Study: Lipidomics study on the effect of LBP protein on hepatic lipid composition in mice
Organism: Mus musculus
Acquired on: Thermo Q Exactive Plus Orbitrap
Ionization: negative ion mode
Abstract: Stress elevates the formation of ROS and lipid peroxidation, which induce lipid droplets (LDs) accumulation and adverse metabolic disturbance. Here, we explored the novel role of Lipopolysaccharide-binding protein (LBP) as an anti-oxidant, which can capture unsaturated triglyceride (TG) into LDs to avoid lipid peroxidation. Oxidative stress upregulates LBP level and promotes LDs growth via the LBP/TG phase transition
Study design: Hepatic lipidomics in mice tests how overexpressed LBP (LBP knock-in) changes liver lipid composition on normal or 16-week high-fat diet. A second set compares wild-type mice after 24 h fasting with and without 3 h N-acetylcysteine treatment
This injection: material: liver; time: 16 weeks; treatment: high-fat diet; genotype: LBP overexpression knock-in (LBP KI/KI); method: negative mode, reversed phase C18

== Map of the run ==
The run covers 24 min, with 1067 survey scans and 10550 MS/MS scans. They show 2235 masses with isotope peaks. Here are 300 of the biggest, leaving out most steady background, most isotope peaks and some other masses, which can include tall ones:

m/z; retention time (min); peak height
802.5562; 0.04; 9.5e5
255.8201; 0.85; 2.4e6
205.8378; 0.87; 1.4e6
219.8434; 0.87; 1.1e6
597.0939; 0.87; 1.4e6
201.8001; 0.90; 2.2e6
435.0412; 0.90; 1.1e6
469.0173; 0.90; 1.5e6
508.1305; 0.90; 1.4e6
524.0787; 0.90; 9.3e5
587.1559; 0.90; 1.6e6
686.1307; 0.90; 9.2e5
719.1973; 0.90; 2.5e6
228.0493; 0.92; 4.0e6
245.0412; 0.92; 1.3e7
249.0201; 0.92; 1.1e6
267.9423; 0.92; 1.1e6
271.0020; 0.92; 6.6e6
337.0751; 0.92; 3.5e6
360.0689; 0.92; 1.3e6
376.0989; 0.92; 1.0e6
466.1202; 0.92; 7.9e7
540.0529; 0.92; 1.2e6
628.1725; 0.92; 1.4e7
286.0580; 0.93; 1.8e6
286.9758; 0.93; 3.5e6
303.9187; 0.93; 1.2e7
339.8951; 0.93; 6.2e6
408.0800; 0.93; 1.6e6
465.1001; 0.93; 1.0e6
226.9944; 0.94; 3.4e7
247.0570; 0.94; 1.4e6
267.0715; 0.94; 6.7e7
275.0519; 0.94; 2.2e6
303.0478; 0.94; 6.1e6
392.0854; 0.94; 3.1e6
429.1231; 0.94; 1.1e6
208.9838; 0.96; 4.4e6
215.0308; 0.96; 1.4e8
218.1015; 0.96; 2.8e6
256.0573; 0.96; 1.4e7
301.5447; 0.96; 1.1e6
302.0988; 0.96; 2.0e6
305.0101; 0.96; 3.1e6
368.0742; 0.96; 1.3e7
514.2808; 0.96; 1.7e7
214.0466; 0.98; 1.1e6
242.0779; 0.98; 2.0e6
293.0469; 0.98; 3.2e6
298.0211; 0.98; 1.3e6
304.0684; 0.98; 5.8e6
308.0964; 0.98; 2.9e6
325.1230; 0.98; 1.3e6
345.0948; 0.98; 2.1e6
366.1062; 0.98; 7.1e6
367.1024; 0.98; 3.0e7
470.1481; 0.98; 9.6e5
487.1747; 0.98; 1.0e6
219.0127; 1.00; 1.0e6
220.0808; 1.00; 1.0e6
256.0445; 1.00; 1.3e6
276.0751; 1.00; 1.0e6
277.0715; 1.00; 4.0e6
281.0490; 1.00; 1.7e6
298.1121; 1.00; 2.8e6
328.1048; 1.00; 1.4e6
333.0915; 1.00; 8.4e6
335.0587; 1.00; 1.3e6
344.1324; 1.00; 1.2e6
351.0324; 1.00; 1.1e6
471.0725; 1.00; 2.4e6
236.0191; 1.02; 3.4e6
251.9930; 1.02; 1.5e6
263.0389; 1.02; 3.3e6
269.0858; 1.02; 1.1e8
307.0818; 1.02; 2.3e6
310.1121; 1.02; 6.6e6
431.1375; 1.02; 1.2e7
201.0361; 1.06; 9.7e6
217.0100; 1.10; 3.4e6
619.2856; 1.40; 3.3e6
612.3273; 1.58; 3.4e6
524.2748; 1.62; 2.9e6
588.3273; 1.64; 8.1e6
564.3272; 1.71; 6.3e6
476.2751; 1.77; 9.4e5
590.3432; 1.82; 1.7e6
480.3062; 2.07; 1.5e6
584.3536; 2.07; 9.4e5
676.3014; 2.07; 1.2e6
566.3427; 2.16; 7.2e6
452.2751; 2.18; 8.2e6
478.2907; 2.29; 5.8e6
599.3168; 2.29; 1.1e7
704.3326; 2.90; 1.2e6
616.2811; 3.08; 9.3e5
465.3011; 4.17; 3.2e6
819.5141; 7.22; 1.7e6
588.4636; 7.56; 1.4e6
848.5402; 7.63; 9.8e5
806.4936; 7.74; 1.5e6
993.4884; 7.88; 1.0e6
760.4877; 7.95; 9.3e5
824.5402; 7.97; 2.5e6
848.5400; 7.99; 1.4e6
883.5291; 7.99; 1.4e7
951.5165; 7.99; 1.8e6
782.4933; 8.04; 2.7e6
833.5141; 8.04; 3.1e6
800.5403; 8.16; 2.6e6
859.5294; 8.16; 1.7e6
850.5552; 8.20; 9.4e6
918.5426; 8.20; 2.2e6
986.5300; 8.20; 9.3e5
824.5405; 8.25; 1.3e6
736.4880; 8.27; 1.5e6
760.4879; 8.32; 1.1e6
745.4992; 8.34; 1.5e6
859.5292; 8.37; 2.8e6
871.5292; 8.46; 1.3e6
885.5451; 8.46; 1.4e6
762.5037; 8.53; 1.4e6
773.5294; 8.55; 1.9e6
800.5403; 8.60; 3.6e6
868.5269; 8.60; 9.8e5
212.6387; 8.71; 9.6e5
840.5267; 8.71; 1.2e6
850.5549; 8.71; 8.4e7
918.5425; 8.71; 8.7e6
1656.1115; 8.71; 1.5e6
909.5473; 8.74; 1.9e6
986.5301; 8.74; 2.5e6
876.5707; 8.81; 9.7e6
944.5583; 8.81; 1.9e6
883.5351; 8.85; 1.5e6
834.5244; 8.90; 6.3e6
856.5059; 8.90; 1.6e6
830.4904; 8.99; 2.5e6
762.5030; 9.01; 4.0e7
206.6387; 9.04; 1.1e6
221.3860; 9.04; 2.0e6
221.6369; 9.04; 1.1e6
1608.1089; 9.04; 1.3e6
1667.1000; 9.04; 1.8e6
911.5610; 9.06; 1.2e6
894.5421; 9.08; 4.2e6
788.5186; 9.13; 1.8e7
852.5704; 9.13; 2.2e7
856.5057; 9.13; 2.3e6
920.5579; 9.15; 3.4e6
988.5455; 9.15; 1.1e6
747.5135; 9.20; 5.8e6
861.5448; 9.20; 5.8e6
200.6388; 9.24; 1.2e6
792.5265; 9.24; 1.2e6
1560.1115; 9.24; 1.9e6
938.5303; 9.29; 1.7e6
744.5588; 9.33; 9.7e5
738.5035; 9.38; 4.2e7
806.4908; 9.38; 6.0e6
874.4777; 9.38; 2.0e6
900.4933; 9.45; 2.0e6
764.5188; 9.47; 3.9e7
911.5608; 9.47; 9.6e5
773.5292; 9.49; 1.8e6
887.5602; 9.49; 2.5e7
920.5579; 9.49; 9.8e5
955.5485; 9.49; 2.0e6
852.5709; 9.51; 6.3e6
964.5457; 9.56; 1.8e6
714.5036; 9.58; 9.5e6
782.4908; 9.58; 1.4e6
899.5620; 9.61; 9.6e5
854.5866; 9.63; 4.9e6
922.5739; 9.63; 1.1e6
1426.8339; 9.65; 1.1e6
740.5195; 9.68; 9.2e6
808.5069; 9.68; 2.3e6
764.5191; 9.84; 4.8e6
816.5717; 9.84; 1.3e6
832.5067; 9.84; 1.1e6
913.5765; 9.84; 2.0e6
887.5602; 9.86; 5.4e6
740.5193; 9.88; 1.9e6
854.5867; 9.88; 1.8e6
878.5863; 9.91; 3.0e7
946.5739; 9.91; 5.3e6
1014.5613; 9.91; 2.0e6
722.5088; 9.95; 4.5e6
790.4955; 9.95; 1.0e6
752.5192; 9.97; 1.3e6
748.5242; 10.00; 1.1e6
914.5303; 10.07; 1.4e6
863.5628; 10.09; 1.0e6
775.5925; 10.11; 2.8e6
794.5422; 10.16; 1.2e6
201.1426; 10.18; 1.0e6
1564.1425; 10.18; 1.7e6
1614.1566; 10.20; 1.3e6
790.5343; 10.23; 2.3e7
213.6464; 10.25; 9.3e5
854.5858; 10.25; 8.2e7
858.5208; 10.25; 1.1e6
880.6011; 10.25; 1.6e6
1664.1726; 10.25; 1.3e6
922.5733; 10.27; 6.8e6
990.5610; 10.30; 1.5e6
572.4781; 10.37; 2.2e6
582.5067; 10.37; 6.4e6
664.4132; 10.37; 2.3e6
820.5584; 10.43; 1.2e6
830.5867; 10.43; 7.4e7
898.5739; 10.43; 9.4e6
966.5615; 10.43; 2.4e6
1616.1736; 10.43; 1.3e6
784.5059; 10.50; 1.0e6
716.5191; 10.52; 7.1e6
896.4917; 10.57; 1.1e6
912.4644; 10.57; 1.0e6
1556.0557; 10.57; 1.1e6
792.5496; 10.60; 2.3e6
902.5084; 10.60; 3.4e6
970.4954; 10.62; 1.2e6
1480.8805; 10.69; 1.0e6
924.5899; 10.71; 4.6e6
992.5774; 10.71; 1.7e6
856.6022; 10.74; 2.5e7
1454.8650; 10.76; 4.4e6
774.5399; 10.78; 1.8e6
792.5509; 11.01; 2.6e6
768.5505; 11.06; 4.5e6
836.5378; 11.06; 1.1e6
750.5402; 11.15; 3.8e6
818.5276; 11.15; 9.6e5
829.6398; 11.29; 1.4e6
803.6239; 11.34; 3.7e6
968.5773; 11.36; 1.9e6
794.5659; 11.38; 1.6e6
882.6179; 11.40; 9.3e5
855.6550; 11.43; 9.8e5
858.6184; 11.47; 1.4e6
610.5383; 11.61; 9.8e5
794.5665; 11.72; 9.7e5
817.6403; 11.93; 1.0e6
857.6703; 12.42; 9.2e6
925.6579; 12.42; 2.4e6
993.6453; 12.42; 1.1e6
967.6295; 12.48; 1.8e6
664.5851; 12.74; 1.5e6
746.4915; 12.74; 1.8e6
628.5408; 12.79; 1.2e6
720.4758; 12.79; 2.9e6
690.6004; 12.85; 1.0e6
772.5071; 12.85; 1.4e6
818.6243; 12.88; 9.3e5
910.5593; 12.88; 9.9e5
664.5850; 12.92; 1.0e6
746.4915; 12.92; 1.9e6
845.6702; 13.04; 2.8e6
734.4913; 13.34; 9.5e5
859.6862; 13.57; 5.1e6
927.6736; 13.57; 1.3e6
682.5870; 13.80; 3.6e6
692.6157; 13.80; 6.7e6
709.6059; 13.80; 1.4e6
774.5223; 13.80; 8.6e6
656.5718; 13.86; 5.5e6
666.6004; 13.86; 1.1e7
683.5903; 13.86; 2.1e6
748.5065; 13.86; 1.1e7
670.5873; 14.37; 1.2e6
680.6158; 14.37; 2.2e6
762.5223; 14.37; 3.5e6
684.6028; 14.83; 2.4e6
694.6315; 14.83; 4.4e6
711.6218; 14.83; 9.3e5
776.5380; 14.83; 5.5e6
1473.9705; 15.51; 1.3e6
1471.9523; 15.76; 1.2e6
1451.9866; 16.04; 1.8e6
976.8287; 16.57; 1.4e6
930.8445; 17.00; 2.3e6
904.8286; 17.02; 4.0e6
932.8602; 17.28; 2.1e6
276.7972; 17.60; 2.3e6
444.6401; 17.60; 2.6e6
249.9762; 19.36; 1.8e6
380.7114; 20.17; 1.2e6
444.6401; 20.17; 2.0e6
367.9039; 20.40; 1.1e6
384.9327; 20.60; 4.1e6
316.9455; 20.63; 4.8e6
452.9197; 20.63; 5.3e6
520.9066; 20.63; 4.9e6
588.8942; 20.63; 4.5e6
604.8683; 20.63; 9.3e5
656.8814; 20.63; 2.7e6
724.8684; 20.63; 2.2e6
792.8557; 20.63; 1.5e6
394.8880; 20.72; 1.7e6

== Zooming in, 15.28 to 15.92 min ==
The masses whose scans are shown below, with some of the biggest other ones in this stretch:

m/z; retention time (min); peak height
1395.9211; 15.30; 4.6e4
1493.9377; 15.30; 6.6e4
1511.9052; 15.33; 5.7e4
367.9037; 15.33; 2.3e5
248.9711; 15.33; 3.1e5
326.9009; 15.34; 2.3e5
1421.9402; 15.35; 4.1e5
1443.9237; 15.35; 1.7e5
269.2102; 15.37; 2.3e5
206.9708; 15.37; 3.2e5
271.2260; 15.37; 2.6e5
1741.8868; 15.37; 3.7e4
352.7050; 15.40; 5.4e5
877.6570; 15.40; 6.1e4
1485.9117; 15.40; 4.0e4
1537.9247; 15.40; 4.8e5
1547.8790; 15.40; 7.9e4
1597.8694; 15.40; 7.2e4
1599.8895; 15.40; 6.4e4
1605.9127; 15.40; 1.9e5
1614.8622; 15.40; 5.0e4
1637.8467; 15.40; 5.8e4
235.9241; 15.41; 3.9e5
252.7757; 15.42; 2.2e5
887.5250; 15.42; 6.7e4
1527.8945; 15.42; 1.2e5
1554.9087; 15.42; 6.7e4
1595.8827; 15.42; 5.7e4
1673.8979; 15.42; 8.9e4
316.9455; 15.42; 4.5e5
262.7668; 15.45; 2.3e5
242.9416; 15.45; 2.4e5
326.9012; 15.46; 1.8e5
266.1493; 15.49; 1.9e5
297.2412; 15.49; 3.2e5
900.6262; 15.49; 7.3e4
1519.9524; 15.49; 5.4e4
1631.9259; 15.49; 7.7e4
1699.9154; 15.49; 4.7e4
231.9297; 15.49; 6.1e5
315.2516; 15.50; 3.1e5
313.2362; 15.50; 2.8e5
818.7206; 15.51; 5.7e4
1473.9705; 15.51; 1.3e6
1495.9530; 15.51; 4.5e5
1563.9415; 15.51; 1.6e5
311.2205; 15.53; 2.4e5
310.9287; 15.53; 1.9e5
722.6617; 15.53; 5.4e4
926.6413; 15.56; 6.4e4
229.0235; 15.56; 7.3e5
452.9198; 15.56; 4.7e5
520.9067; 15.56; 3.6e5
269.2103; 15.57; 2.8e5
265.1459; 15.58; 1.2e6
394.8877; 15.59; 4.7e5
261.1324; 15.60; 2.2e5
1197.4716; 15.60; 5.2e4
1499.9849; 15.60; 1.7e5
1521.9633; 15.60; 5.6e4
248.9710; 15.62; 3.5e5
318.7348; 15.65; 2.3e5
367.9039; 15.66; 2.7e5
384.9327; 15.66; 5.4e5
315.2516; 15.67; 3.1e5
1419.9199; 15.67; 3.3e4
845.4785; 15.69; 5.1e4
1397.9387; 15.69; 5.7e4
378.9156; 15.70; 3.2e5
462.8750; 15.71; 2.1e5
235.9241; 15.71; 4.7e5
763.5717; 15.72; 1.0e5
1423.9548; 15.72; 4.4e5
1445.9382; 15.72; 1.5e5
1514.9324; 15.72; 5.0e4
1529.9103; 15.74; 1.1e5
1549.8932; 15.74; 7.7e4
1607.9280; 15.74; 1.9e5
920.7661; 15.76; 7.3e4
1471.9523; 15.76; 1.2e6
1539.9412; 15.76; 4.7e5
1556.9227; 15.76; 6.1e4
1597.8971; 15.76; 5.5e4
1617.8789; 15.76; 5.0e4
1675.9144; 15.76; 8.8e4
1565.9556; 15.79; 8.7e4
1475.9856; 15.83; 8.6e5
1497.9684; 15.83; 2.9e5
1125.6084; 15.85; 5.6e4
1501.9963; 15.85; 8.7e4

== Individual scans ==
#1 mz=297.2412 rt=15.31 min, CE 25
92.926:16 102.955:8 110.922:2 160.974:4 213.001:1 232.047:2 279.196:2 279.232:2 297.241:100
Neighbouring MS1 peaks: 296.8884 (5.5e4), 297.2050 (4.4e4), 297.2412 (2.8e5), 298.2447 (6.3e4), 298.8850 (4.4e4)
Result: Reads as inorganic or metal-containing ion. (p = 0.80)

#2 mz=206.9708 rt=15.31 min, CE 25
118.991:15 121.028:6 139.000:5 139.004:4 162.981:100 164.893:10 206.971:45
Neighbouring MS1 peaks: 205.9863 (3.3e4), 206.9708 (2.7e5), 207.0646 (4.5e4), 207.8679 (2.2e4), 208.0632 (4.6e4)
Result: Reads as inorganic or metal-containing ion. (p = 0.80)

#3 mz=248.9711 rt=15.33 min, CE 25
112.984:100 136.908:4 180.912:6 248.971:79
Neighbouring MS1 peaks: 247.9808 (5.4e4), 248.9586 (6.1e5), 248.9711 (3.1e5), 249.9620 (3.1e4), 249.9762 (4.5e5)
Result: Reads as inorganic or metal-containing ion. This scan alone may not settle the call. (p = 0.78) The spectrum may be mixed.

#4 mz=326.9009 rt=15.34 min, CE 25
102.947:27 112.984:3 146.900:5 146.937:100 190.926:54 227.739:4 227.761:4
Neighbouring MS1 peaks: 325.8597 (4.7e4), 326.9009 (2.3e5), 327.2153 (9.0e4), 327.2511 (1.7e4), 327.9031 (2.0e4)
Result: Reads as inorganic or metal-containing ion. (p = 0.80)

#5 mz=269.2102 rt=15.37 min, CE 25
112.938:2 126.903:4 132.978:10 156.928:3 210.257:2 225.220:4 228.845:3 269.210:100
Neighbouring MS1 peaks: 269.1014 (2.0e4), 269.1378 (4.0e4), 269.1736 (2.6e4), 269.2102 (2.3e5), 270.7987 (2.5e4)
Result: Composition C16H29O3-; not identified further. This scan alone may not settle the call.

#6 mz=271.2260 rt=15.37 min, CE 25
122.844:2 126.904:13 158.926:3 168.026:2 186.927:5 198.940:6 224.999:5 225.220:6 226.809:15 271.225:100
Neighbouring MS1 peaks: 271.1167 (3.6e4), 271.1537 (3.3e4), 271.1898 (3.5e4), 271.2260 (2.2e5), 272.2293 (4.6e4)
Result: Best ion formula, uncertain: C16H31O3-.

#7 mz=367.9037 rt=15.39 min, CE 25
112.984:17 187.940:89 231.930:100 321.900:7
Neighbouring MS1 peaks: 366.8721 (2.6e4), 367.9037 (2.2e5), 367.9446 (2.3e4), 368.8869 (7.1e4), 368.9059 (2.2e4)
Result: Reads as inorganic or metal-containing ion. (p = 0.80)

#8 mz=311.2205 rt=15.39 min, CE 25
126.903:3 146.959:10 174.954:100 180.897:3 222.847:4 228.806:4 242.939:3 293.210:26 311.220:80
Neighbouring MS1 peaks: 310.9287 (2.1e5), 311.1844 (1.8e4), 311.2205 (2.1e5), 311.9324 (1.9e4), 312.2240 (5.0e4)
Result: Best ion formula, uncertain: C18H31O4-. The spectrum may be mixed.

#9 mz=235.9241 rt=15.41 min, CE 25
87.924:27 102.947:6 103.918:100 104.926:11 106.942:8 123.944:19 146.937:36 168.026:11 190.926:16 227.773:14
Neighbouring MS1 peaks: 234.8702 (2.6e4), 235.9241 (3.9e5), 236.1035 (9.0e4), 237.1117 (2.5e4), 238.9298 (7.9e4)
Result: Reads as inorganic or metal-containing ion. (p = 0.80)

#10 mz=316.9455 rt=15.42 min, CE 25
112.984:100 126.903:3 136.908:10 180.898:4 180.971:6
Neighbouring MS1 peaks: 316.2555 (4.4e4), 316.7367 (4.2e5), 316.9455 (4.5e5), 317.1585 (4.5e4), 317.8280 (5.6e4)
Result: Reads as inorganic or metal-containing ion. (p = 0.80) The spectrum may be mixed.

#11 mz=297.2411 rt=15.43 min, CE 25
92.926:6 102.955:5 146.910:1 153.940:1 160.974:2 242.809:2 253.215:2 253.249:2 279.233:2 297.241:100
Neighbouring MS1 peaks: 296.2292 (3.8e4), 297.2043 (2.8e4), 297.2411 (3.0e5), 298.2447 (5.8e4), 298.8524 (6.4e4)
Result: Reads as inorganic or metal-containing ion. (p = 0.80)

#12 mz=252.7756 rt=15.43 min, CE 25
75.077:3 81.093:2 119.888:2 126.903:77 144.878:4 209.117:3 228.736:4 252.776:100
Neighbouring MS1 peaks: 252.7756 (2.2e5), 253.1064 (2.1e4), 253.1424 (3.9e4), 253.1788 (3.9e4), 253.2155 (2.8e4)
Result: Reads as inorganic or metal-containing ion. (p = 0.65)

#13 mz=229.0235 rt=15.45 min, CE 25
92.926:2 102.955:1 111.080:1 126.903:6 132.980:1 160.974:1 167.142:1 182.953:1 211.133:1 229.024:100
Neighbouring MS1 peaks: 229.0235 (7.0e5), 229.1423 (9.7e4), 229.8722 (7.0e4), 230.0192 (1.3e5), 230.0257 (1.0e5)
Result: Reads as inorganic or metal-containing ion. (p = 0.80)

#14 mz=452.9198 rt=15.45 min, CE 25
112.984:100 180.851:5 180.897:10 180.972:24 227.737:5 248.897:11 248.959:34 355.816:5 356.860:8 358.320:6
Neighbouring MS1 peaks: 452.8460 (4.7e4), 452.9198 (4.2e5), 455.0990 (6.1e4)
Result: Reads as inorganic or metal-containing ion. (p = 0.80)

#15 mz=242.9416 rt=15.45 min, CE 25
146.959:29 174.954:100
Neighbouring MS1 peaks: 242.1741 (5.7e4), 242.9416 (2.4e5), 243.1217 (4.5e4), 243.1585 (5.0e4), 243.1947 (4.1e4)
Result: Reads as inorganic or metal-containing ion. This scan alone may not settle the call. (p = 0.78)

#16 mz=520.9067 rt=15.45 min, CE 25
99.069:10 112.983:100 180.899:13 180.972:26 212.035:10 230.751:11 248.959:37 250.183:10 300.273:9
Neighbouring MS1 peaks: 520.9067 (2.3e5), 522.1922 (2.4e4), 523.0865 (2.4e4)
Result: Reads as inorganic or metal-containing ion. (p = 0.80)

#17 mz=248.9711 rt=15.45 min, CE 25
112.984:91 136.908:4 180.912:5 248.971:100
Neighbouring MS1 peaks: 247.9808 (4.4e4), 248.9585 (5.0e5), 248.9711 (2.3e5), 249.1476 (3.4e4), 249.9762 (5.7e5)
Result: Reads as inorganic or metal-containing ion. This scan alone may not settle the call. (p = 0.78) The spectrum may be mixed.

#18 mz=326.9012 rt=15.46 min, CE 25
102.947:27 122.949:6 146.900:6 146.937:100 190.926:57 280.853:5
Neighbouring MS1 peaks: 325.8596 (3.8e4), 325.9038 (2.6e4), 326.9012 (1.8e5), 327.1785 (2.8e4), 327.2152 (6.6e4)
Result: Reads as inorganic or metal-containing ion. (p = 0.80)

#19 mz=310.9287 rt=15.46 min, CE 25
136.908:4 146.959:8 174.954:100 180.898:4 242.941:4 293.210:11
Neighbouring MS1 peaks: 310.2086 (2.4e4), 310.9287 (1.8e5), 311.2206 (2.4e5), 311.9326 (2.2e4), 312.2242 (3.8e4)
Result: Reads as inorganic or metal-containing ion. (p = 0.80) The spectrum may be mixed.

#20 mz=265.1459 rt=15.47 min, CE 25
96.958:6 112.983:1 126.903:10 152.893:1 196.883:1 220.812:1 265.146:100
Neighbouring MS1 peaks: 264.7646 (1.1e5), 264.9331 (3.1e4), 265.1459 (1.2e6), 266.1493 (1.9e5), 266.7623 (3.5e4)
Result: Reads as inorganic or metal-containing ion. (p = 0.80)

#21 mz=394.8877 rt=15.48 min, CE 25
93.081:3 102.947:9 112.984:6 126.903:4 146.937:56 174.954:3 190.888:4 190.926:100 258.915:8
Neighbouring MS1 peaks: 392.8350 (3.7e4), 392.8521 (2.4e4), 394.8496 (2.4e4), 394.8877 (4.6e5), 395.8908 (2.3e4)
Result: Reads as inorganic or metal-containing ion. (p = 0.80)

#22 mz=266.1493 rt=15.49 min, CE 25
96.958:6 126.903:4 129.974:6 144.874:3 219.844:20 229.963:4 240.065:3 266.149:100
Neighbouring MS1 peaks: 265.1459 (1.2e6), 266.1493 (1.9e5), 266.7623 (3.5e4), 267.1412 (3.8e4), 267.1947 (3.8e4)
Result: Reads as inorganic or metal-containing ion. (p = 0.80)

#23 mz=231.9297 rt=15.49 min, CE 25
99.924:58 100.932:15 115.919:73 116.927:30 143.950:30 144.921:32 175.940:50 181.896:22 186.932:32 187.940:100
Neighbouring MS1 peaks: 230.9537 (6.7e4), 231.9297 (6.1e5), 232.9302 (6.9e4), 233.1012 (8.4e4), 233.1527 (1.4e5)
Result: Reads as inorganic or metal-containing ion. (p = 0.80)

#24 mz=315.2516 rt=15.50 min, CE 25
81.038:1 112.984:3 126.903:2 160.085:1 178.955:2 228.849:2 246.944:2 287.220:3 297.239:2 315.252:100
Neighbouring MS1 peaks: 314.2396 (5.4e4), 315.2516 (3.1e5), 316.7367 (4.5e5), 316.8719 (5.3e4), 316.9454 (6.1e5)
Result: Best ion formula, uncertain: C18H35O4-. This scan alone may not settle the call.

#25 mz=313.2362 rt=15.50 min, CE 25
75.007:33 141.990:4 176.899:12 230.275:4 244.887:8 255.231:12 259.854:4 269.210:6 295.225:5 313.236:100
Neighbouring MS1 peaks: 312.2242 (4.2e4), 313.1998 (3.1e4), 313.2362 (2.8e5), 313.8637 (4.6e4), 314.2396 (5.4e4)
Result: Best ion formula, uncertain: C18H33O4-.

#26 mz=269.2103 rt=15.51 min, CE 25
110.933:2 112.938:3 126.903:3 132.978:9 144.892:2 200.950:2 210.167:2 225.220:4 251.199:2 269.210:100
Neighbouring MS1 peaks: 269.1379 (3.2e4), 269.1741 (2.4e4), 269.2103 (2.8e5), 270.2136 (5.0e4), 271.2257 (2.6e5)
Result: Best ion formula, uncertain: C16H29O3-. This scan alone may not settle the call.

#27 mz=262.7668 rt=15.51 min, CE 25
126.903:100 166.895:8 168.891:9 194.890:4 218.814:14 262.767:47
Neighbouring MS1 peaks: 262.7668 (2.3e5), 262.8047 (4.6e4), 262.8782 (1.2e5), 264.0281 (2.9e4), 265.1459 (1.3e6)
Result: Reads as inorganic or metal-containing ion. (p = 0.80)

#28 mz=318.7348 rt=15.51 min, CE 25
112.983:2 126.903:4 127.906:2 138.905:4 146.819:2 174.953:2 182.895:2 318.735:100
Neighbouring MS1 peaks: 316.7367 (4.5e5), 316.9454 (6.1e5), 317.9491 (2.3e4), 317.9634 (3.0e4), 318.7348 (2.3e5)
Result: Reads as inorganic or metal-containing ion. (p = 0.80)

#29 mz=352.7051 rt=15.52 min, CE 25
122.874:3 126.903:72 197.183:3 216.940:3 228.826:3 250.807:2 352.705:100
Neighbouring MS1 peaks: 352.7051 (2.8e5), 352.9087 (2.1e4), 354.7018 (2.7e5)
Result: Reads as inorganic or metal-containing ion. This scan alone may not settle the call. (p = 0.78)

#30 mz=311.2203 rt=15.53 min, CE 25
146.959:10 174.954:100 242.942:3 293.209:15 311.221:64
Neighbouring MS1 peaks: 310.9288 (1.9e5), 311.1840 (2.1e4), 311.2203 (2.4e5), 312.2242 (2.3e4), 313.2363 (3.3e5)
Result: Best ion formula, uncertain: C18H31O4-. Much of the strong signal is not assigned to this ion.

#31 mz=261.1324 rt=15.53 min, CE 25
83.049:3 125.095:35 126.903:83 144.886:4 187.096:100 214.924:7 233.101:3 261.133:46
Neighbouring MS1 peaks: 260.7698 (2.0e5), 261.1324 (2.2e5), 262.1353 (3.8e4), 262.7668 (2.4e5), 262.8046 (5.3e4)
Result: Best ion formula, uncertain: C12H21O6-. This scan alone may not settle the call. (p = 0.83).
Annotated peaks: 125.095 C8H13O-; 187.096 C9H15O4- (loss of C3H6O2); 261.133 precursor

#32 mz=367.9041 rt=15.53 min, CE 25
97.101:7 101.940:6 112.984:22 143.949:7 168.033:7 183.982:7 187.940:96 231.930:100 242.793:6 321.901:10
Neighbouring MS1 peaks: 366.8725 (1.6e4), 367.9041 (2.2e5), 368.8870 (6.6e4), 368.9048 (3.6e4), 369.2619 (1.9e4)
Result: Reads as inorganic or metal-containing ion. (p = 0.80)

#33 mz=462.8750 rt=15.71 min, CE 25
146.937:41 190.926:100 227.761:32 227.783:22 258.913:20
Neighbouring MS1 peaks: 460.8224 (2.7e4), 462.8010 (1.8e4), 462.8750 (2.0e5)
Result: Reads as inorganic or metal-containing ion. (p = 0.65)

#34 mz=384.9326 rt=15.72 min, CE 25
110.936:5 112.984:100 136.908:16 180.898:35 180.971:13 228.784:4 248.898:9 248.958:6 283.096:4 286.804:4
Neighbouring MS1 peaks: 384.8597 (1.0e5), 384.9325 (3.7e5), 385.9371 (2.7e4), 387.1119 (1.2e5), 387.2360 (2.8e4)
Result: Reads as inorganic or metal-containing ion. (p = 0.80)

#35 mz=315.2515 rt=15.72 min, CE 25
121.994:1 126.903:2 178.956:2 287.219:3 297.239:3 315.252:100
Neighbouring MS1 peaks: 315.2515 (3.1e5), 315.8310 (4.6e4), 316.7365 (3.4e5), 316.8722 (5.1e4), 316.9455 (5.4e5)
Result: Best ion formula, uncertain: C18H35O4-. This scan alone may not settle the call.

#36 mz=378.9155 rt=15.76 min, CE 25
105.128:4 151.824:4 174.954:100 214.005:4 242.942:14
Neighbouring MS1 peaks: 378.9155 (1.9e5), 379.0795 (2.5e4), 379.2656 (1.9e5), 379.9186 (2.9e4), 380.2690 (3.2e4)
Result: Reads as inorganic or metal-containing ion. (p = 0.65) The spectrum may be mixed.

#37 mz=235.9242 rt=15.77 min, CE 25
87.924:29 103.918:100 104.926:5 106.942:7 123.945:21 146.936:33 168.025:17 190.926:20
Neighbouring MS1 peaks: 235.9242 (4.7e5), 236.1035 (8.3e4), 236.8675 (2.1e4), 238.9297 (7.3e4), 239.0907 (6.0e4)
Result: Reads as inorganic or metal-containing ion. (p = 0.80)

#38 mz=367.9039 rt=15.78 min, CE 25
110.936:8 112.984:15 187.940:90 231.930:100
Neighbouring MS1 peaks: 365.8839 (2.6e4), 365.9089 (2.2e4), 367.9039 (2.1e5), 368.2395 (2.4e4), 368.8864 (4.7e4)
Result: Reads as inorganic or metal-containing ion. (p = 0.80)

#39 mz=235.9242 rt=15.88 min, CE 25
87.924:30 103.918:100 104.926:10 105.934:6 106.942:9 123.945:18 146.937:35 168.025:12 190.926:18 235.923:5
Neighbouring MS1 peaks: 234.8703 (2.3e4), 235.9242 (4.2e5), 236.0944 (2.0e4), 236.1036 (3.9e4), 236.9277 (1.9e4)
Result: Reads as inorganic or metal-containing ion. (p = 0.80)

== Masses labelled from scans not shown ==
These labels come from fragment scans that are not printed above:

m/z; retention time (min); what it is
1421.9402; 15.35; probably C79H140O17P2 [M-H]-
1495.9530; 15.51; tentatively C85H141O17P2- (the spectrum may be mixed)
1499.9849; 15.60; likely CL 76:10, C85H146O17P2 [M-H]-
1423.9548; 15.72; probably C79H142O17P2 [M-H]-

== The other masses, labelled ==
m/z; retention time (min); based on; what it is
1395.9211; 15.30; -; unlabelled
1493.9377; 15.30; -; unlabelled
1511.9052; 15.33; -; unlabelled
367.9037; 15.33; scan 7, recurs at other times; probably an inorganic or metal-containing ion (perhaps background, or a peak's tail)
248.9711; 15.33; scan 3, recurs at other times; probably an inorganic or metal-containing ion (perhaps background, or a peak's tail)
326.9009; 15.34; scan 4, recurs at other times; probably an inorganic or metal-containing ion (perhaps background, or a peak's tail)
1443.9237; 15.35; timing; probably [M+Na-2H]- of the molecule that gives 1421.9402 (C79H140O17P2)
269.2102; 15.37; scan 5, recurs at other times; probably C16H29O3- (perhaps background, or a peak's tail)
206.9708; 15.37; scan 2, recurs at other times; probably an inorganic or metal-containing ion (perhaps background, or a peak's tail)
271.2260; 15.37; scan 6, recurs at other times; tentatively C16H31O3- (perhaps background, or a peak's tail)
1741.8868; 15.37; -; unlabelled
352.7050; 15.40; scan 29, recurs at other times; probably an inorganic or metal-containing ion (perhaps background, or a peak's tail)
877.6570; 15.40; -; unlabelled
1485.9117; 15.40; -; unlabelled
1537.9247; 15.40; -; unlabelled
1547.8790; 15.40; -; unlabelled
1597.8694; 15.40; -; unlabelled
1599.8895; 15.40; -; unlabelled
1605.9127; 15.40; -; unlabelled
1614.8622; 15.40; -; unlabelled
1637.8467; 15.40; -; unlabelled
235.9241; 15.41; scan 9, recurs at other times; probably an inorganic or metal-containing ion (perhaps background, or a peak's tail)
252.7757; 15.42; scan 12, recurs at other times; probably an inorganic or metal-containing ion (perhaps background, or a peak's tail)
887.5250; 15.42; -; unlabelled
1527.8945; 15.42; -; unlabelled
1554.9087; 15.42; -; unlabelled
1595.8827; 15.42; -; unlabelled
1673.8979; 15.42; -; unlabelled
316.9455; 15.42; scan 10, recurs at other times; probably an inorganic or metal-containing ion (perhaps background, or a peak's tail)
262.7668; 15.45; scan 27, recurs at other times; probably an inorganic or metal-containing ion (perhaps background, or a peak's tail)
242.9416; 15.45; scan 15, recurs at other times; probably an inorganic or metal-containing ion (perhaps background, or a peak's tail)
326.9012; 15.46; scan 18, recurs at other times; probably an inorganic or metal-containing ion (perhaps background, or a peak's tail)
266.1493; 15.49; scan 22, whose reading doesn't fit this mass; unlabelled
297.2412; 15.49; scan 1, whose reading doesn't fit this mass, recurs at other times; unlabelled (perhaps background, or a peak's tail)
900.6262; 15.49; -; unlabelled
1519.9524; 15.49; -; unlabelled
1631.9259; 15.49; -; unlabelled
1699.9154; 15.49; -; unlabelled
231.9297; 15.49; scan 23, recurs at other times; probably an inorganic or metal-containing ion (perhaps background, or a peak's tail)
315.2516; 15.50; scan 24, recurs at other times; tentatively C18H35O4- (perhaps background, or a peak's tail)
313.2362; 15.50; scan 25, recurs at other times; tentatively C18H33O4- (perhaps background, or a peak's tail)
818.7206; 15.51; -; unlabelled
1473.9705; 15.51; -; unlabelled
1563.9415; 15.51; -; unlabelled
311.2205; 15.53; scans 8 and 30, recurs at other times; tentatively C18H31O4- (the spectrum may be mixed) (perhaps background, or a peak's tail)
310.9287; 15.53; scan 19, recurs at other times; probably an inorganic or metal-containing ion (perhaps background, or a peak's tail)
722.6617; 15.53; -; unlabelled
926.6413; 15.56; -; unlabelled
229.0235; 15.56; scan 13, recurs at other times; probably an inorganic or metal-containing ion (perhaps background, or a peak's tail)
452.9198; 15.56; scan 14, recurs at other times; probably an inorganic or metal-containing ion (perhaps background, or a peak's tail)
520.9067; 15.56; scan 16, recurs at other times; probably an inorganic or metal-containing ion (perhaps background, or a peak's tail)
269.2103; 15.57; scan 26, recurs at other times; tentatively C16H29O3- (perhaps background, or a peak's tail)
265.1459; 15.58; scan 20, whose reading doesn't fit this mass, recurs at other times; unlabelled (perhaps background, or a peak's tail)
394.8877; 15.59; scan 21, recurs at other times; probably an inorganic or metal-containing ion (perhaps background, or a peak's tail)
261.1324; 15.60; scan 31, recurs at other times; tentatively C12H21O6- (perhaps background, or a peak's tail)
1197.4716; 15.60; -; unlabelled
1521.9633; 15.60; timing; probably [M+Na-2H]- of the molecule that gives 1499.9849 (likely CL 76:10)
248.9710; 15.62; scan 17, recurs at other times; probably an inorganic or metal-containing ion (perhaps background, or a peak's tail)
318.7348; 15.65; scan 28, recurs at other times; probably an inorganic or metal-containing ion (perhaps background, or a peak's tail)
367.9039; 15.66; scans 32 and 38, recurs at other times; probably an inorganic or metal-containing ion (perhaps background, or a peak's tail)
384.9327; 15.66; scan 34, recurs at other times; probably an inorganic or metal-containing ion (perhaps background, or a peak's tail)
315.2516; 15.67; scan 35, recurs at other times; tentatively C18H35O4- (perhaps background, or a peak's tail)
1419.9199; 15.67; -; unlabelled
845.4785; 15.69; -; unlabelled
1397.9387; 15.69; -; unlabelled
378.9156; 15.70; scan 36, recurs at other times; probably an inorganic or metal-containing ion (perhaps background, or a peak's tail)
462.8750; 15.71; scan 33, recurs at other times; probably an inorganic or metal-containing ion (perhaps background, or a peak's tail)
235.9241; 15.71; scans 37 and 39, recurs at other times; probably an inorganic or metal-containing ion (perhaps background, or a peak's tail)
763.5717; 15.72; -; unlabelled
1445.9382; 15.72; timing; probably [M+Na-2H]- of the molecule that gives 1423.9548 (C79H142O17P2)
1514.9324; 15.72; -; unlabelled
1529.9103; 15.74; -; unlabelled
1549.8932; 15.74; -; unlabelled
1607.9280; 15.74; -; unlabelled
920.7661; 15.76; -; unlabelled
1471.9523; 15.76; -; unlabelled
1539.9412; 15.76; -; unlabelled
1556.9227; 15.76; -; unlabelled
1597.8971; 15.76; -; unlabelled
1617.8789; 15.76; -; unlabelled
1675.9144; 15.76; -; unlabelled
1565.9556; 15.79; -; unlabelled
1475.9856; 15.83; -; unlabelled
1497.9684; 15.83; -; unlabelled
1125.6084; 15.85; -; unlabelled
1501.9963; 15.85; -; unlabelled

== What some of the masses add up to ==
- At 15.35 min, 2 masses probably come from one molecule, C79H140O17P2: 1421.9402 [M-H]- and 1443.9237 [M+Na-2H]-.
- At 15.60 min, 2 masses probably come from one molecule, likely CL 76:10 (C85H146O17P2): 1499.9849 [M-H]- and 1521.9633 [M+Na-2H]-.
- At 15.72 min, 2 masses probably come from one molecule, C79H142O17P2: 1423.9548 [M-H]- and 1445.9382 [M+Na-2H]-.